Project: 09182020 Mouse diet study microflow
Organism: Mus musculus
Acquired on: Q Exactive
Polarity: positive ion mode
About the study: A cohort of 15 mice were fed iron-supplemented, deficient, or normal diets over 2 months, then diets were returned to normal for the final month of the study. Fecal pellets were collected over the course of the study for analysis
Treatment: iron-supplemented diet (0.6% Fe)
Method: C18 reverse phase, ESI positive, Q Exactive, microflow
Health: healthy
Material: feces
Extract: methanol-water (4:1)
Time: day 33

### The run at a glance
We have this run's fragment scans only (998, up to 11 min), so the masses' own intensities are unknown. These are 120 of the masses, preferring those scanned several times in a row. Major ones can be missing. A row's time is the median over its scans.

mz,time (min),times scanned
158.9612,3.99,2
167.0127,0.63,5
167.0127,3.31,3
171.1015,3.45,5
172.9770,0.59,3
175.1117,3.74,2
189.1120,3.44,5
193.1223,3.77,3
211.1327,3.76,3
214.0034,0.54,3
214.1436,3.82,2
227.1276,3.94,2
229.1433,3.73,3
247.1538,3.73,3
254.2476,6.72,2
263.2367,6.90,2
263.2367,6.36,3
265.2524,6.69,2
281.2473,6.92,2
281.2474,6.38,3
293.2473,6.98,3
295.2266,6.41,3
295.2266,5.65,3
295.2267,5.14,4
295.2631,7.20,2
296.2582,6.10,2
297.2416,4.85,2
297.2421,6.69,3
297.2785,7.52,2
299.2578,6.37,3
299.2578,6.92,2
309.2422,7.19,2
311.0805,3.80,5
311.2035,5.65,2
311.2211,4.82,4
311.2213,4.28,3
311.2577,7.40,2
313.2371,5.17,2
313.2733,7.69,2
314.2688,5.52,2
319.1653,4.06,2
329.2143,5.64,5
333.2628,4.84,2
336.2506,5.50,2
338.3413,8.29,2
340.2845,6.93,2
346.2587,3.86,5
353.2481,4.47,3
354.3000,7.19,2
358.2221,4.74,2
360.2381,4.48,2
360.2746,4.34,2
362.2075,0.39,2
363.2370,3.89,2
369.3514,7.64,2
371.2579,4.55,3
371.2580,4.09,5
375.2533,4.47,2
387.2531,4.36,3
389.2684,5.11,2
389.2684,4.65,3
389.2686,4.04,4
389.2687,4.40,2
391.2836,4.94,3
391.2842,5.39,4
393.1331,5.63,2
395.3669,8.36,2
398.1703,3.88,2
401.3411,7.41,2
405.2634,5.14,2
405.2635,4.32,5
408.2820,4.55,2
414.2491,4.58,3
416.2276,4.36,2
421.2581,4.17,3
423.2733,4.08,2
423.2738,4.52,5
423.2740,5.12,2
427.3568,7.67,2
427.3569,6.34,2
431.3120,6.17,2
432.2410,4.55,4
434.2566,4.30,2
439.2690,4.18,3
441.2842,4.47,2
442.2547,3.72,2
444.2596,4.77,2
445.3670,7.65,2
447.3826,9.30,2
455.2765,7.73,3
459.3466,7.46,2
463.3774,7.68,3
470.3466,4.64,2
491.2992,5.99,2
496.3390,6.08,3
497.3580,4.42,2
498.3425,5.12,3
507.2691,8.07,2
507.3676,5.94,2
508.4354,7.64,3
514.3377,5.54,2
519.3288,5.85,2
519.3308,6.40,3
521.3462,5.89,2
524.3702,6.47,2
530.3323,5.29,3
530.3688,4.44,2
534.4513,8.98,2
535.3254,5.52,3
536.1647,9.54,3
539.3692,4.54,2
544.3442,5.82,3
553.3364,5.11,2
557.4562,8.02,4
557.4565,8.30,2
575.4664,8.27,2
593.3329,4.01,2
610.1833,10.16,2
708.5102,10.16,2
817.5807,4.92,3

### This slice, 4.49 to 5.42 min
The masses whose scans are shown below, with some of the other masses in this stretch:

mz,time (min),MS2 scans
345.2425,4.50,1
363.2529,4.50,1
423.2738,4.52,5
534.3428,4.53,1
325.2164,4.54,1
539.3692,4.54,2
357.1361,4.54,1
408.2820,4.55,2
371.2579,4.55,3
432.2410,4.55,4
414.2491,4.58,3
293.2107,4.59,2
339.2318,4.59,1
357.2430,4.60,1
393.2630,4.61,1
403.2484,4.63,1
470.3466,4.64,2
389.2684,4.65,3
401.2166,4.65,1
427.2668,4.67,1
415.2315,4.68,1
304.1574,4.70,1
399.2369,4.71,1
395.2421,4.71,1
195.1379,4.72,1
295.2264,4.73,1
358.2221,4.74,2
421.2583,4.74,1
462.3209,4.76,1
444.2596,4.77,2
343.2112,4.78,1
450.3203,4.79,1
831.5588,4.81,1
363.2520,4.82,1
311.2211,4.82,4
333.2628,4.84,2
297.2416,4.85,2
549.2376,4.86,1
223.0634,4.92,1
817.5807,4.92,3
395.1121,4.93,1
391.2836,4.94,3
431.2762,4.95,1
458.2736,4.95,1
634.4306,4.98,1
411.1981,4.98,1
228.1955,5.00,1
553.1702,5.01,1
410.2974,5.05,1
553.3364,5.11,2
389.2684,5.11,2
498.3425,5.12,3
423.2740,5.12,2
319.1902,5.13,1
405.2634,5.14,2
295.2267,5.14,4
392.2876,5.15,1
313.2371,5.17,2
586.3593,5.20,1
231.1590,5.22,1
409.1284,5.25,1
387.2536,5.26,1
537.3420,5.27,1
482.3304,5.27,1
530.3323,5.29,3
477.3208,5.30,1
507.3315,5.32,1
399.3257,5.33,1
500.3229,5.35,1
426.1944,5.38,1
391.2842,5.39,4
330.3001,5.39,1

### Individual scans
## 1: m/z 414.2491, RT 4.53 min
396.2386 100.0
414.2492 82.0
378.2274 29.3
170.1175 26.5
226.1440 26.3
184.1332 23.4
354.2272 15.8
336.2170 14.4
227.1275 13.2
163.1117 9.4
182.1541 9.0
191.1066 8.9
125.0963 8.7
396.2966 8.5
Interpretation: Precursor loses H2O to 396.2386. Fragments with one fitting formula: 170.1175 C9H16NO2+, 163.1117 C11H15O+, 125.0963 C8H13O+. Candidate ion formulas, none certain: C21H36NO7+ 0.86. Top candidate: [M+H]+ of C21H35NO7.

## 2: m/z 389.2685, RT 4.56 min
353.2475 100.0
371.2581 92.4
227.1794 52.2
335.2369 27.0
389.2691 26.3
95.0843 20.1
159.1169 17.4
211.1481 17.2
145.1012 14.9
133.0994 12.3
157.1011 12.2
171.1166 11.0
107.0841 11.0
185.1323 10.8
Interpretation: Precursor loses H2O to 371.2581, 2 H2O to 353.2475, 3 H2O to 335.2369. Ion formula C24H37O4+; adduct and structure open. Likely class: Steroids and steroid derivatives. This scan alone may not settle the call.

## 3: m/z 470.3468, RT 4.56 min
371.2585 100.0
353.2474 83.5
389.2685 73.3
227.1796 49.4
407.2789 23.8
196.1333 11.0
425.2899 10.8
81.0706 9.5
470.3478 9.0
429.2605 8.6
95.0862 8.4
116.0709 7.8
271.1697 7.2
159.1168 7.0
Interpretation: Precursor loses C2H7N to 425.2899. Tentative composition C26H48NO6+. Likely class: Steroids and steroid derivatives.

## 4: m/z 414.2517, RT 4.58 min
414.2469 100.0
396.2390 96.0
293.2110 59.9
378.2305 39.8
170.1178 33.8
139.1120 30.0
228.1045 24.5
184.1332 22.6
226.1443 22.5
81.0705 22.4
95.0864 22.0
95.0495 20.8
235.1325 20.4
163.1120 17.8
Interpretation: Precursor loses 2 H2O to 378.2305. Fragments with one fitting formula: 170.1178 C9H16NO2+, 163.1120 C11H15O+, 139.1120 C9H15O+, 95.0495 C6H7O+, 81.0705 C6H9+.

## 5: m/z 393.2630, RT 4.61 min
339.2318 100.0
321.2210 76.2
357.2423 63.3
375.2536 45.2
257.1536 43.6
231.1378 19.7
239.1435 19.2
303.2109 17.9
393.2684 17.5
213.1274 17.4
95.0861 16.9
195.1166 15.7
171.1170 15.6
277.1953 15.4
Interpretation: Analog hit: 3a-7,12-diketo-cholanic-acid | CC(CCC(=O)O)C1CCC2C3C(=O)CC4CC(O)CCC4(C)C3CC(=O)C12C | [M+H]+ | delta -12.0000 | -C. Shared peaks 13, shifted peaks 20. So [M+H]+ of C23H36O5. The formula is firmer than the structure.

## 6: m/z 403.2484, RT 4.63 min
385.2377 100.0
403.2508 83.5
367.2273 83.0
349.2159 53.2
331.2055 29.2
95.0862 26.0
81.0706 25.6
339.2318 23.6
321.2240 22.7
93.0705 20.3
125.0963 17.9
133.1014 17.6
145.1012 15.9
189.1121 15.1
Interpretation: Ion formula C24H35O5+; adduct and structure open. Likely class: Steroids and steroid derivatives.
Candidates for C24H34O5 [M+H]+, with the chance of each: CC(CCC(=O)O)C1CCC2C3CC(=O)C4CC(=O)CCC4(C)C3CC(=O)C12C 6%; Dehydrocholic acid, CC(CCC(=O)O)C1CCC2C3C(=O)CC4CC(=O)CCC4(C)C3CC(=O)C12C 6%; 3,12,15-Trioxo-5beta-cholan-24-oic Acid, CC(CCC(=O)O)C1CC(=O)C2C3CCC4CC(=O)CCC4(C)C3CC(=O)C12C 5%; other 83%

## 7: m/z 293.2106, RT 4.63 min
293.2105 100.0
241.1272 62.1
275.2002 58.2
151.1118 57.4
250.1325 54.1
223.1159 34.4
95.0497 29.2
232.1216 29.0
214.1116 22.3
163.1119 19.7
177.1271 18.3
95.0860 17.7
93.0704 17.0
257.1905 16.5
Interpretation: Precursor loses H2O to 275.2002, 2 H2O to 257.1905. Ion formula C18H29O3+; adduct and structure open.

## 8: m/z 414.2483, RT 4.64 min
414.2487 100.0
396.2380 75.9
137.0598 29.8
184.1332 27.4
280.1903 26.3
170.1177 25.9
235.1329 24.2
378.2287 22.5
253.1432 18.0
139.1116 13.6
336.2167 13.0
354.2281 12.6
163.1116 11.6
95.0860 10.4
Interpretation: Level 4: C21H35NO7 | [M+H]+.

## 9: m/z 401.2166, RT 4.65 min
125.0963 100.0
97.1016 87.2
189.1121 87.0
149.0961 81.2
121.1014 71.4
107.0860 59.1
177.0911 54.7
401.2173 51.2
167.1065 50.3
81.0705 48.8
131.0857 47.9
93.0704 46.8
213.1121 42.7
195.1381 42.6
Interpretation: Likely formula C20H32O8 ([M+H]+, ion C20H33O8+).

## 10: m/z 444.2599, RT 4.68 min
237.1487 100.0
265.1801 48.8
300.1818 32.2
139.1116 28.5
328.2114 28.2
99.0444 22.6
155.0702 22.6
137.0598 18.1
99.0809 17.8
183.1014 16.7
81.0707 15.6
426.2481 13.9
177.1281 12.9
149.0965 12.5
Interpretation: Tentative composition C22H38NO8+. This scan alone may not settle the call.

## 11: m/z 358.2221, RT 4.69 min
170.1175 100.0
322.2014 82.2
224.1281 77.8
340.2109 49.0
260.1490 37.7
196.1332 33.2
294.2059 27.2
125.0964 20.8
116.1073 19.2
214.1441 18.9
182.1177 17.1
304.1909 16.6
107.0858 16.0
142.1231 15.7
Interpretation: Likely formula C18H31NO6 ([M+H]+, ion C18H32NO6+).

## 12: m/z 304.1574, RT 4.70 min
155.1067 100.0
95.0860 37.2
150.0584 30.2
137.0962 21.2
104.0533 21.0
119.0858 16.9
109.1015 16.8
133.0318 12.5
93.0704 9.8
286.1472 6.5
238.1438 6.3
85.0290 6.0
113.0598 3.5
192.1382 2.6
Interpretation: Likely formula C14H25NO4S ([M+H]+, ion C14H26NO4S+). Likely class: Carboxylic acids and derivatives.
Candidates for C14H25NO4S [M+H]+, with the chance of each: CCCCCC(=O)CCC(=O)NC(CCSC)C(=O)O (in silico) 11%; CSCCC(NC(=O)CCC(=O)CCC(C)C)C(=O)O (in silico) 6%; other 83%

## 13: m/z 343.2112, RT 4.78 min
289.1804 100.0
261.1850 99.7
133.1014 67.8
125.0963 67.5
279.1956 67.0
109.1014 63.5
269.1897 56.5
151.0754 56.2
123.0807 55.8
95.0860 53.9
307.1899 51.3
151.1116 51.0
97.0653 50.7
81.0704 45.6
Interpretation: Likely formula C18H30O6 ([M+H]+, ion C18H31O6+).

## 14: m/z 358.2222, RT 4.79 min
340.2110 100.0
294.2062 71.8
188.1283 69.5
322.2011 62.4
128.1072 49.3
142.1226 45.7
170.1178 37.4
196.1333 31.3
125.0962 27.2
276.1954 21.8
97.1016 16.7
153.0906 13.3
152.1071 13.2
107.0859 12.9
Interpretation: Precursor loses 2 H2O to 322.2011, CH2O2 + H2O to 294.2062. Ion formula C18H32NO6+; adduct and structure open.

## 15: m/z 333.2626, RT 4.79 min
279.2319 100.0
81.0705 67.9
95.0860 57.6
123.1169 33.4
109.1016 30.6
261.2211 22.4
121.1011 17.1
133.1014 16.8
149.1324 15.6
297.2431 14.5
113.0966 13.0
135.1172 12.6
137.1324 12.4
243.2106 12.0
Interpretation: Likely formula C18H36O5 ([M+H]+, ion C18H37O5+). Likely class: Fatty Acyls.
Candidates for C18H36O5 [M+H]+, with the chance of each: CCCCCC(O)C(O)CC(O)CCCCCCCCC(=O)O (in silico) 5%; 9,10,13-trihydroxystearic acid, CCCCCC(O)CCC(O)C(O)CCCCCCCC(=O)O 4%; 9,12,13-trihydroxyoctadecanoic acid, CCCCCC(O)C(O)CCC(O)CCCCCCCC(=O)O (in silico) 3%; other 88%

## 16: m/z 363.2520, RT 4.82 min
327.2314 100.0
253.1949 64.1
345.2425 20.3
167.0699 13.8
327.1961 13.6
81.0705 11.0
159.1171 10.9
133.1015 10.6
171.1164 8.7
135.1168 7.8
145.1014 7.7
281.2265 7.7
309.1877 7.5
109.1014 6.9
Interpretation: Precursor loses H2O to 345.2425, 2 H2O to 327.2314. Ion formula C22H35O4+; adduct and structure open. Likely class: Steroids and steroid derivatives.
Candidates, with the chance of each: Bisnorcholic acid, CC(C(=O)O)C1CCC2C3C(O)CC4CC(O)CCC4(C)C3CC(O)C12C as [M+H-H2O]+ 41%; Dinoravicholic acid, CC(C(=O)O)C1C(O)CC2C3C(O)CC4CC(O)CCC4(C)C3CCC21C as [M+H-H2O]+ 12%; CC1C(=O)OC2CC3C4CCC5CC(O)CCC5(C)C4CC(O)C3(C)C21 as [M+H]+ 4%; other 43%

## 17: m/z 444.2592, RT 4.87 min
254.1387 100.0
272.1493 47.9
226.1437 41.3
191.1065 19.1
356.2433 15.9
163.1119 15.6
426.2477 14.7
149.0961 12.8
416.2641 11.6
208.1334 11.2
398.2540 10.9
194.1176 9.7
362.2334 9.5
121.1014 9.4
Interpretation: Likely formula C22H37NO8 ([M+H]+, ion C22H38NO8+).

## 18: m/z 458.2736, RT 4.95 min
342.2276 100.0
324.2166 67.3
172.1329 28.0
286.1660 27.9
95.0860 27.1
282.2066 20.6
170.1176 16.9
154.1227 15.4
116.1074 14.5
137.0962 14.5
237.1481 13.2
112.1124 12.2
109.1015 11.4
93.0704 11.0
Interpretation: Tentative composition C23H40NO8+.

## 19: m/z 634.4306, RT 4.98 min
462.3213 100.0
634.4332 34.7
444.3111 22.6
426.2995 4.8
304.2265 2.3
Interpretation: Candidate ion formulas, none certain: C36H60NO8+ 0.64.

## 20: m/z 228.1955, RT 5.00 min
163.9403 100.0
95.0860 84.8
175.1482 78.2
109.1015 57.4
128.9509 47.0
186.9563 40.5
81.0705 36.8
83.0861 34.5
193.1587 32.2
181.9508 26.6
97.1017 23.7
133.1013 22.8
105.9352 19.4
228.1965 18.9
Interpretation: Precursor loses H2O + NH3 to 193.1587. Ion formula C13H26NO2+; adduct and structure open. Likely class: Fatty Acyls.

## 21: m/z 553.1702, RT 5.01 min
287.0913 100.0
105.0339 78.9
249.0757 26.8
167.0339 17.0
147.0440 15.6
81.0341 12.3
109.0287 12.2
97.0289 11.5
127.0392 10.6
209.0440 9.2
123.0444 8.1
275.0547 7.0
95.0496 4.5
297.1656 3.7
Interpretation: Ion formula C29H29O11+; adduct and structure open. Likely class: Flavonoids.

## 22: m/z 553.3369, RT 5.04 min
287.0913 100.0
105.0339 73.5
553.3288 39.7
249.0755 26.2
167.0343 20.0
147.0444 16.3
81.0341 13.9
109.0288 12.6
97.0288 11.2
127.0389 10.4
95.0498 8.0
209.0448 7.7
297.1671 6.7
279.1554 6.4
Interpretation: Tentative composition C30H49O9+. This scan alone may not settle the call.

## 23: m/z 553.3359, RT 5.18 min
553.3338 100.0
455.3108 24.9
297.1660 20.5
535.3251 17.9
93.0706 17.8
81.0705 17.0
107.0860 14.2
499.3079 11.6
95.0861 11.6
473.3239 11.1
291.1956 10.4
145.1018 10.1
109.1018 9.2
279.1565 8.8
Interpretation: Fragments with one fitting formula: 145.1018 C11H13+, 109.1018 C8H13+, 107.0860 C8H11+, 95.0861 C7H11+, 81.0705 C6H9+.

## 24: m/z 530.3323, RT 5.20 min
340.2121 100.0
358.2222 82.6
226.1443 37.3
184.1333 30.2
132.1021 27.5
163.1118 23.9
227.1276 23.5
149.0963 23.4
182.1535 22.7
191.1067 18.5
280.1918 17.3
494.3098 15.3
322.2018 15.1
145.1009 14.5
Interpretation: Likely formula C27H47NO9 ([M+H]+, ion C27H48NO9+).

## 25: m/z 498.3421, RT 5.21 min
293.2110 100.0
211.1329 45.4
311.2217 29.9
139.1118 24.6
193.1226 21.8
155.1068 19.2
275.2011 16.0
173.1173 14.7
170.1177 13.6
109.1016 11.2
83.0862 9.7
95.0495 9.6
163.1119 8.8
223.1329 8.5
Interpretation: Ion formula C27H48NO7+; adduct and structure open.

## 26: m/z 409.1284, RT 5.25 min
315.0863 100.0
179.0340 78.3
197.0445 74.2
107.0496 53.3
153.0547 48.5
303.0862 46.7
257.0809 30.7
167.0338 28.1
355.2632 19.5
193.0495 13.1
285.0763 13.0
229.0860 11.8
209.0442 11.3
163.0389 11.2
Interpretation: Likely formula C23H20O7 ([M+H]+, ion C23H21O7+). Likely class: Diarylheptanoids.

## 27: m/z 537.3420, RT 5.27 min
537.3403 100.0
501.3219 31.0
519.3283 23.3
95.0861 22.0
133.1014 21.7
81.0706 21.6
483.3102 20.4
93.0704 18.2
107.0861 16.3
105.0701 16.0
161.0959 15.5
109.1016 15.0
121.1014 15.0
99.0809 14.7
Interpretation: Ion formula C30H49O8+; adduct and structure open.

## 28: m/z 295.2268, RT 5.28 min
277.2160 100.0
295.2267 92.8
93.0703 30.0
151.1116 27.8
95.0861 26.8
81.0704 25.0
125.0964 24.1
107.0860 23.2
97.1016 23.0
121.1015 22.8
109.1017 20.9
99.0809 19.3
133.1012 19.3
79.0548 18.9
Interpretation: Ion formula C18H31O3+; adduct and structure open.

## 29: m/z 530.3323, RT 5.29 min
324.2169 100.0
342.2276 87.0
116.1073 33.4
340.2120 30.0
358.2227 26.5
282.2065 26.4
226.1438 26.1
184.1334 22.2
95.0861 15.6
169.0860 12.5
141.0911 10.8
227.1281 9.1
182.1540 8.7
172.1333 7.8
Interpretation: Tentative composition C27H48NO9+.

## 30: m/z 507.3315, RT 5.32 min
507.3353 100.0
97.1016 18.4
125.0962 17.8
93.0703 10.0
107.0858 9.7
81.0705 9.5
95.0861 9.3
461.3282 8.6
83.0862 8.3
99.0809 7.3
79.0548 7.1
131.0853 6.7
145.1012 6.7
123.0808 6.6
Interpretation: Formula C29H46O7 ([M+H]+), rings plus double bonds: 7. No structure assigned.

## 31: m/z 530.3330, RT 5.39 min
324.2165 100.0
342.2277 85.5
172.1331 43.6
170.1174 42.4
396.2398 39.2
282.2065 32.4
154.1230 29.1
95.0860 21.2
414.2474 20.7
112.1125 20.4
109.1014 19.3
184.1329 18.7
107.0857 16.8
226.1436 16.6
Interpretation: Tentative composition C27H48NO9+.

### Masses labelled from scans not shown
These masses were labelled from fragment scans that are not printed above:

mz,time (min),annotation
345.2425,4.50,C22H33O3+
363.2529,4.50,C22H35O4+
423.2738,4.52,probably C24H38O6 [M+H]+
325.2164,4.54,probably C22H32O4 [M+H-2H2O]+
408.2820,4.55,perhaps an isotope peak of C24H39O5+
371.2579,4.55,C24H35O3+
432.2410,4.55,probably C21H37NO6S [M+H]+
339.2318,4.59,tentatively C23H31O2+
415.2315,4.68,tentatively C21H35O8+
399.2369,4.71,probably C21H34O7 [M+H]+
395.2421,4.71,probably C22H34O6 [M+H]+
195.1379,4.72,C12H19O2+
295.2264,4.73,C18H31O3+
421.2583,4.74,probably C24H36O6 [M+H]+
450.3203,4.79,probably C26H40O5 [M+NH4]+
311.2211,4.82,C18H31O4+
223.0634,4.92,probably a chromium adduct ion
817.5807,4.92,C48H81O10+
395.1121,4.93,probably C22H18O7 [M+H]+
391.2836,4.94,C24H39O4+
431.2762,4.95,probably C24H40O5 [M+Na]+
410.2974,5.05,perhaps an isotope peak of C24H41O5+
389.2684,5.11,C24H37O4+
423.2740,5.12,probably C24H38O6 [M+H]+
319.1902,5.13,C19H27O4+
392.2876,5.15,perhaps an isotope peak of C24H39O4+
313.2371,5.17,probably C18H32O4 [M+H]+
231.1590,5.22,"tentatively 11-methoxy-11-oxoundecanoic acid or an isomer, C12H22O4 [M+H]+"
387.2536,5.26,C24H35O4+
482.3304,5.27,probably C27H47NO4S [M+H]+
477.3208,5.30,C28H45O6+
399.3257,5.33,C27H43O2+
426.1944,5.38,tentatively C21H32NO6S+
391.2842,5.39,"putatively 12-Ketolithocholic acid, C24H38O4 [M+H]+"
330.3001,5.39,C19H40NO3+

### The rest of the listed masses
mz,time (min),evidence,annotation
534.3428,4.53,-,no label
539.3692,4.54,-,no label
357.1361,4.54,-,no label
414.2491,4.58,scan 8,probably C21H35NO7 [M+H]+
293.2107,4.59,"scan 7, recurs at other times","C18H29O3+ (perhaps background, or a peak's tail)"
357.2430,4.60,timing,probably [M+H-2H2O]+ of the molecule that gives 393.2630 (C23H36O5)
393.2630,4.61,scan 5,probably C23H36O5 [M+H]+
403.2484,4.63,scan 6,C24H35O5+
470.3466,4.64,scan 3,tentatively C26H48NO6+
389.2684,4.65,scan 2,probably C24H37O4+
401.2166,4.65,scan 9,probably C20H32O8 [M+H]+
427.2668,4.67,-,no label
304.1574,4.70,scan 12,probably C14H25NO4S [M+H]+
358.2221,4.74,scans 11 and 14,probably C18H31NO6 [M+H]+
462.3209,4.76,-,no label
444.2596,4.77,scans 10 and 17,probably C22H37NO8 [M+H]+
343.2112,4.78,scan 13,probably C18H30O6 [M+H]+
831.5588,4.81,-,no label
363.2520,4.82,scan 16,C22H35O4+
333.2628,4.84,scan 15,probably C18H36O5 [M+H]+
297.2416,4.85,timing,probably [M+H-2H2O]+ of the molecule that gives 333.2628 (C18H36O5)
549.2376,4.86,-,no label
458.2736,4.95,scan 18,tentatively C23H40NO8+
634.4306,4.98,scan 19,no label
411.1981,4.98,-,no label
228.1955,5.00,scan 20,C13H26NO2+
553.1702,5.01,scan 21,C29H29O11+
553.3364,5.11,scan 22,tentatively C30H49O9+
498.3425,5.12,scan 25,C27H48NO7+
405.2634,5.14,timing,probably [M+H-H2O]+ of the molecule that gives 423.2740 (C24H38O6)
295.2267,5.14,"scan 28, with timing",probably [M+H-H2O]+ of the molecule that gives 313.2371 (C18H32O4)
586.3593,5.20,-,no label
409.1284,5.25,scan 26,probably C23H20O7 [M+H]+
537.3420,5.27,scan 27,C30H49O8+
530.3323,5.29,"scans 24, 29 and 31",probably C27H47NO9 [M+H]+
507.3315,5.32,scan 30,probably C29H46O7 [M+H]+
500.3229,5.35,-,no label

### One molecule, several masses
- At 4.61 min, 2 masses probably come from one molecule, C23H36O5: 393.2630 [M+H]+ and 357.2430 [M+H-2H2O]+.
- At 4.84 min, 2 masses probably come from one molecule, C18H36O5: 333.2628 [M+H]+ and 297.2416 [M+H-2H2O]+.
- At 5.12 min, 2 masses probably come from one molecule, C24H38O6: 423.2740 [M+H]+ and 405.2634 [M+H-H2O]+.
- At 5.17 min, 2 masses probably come from one molecule, C18H32O4: 313.2371 [M+H]+ and 295.2267 [M+H-H2O]+.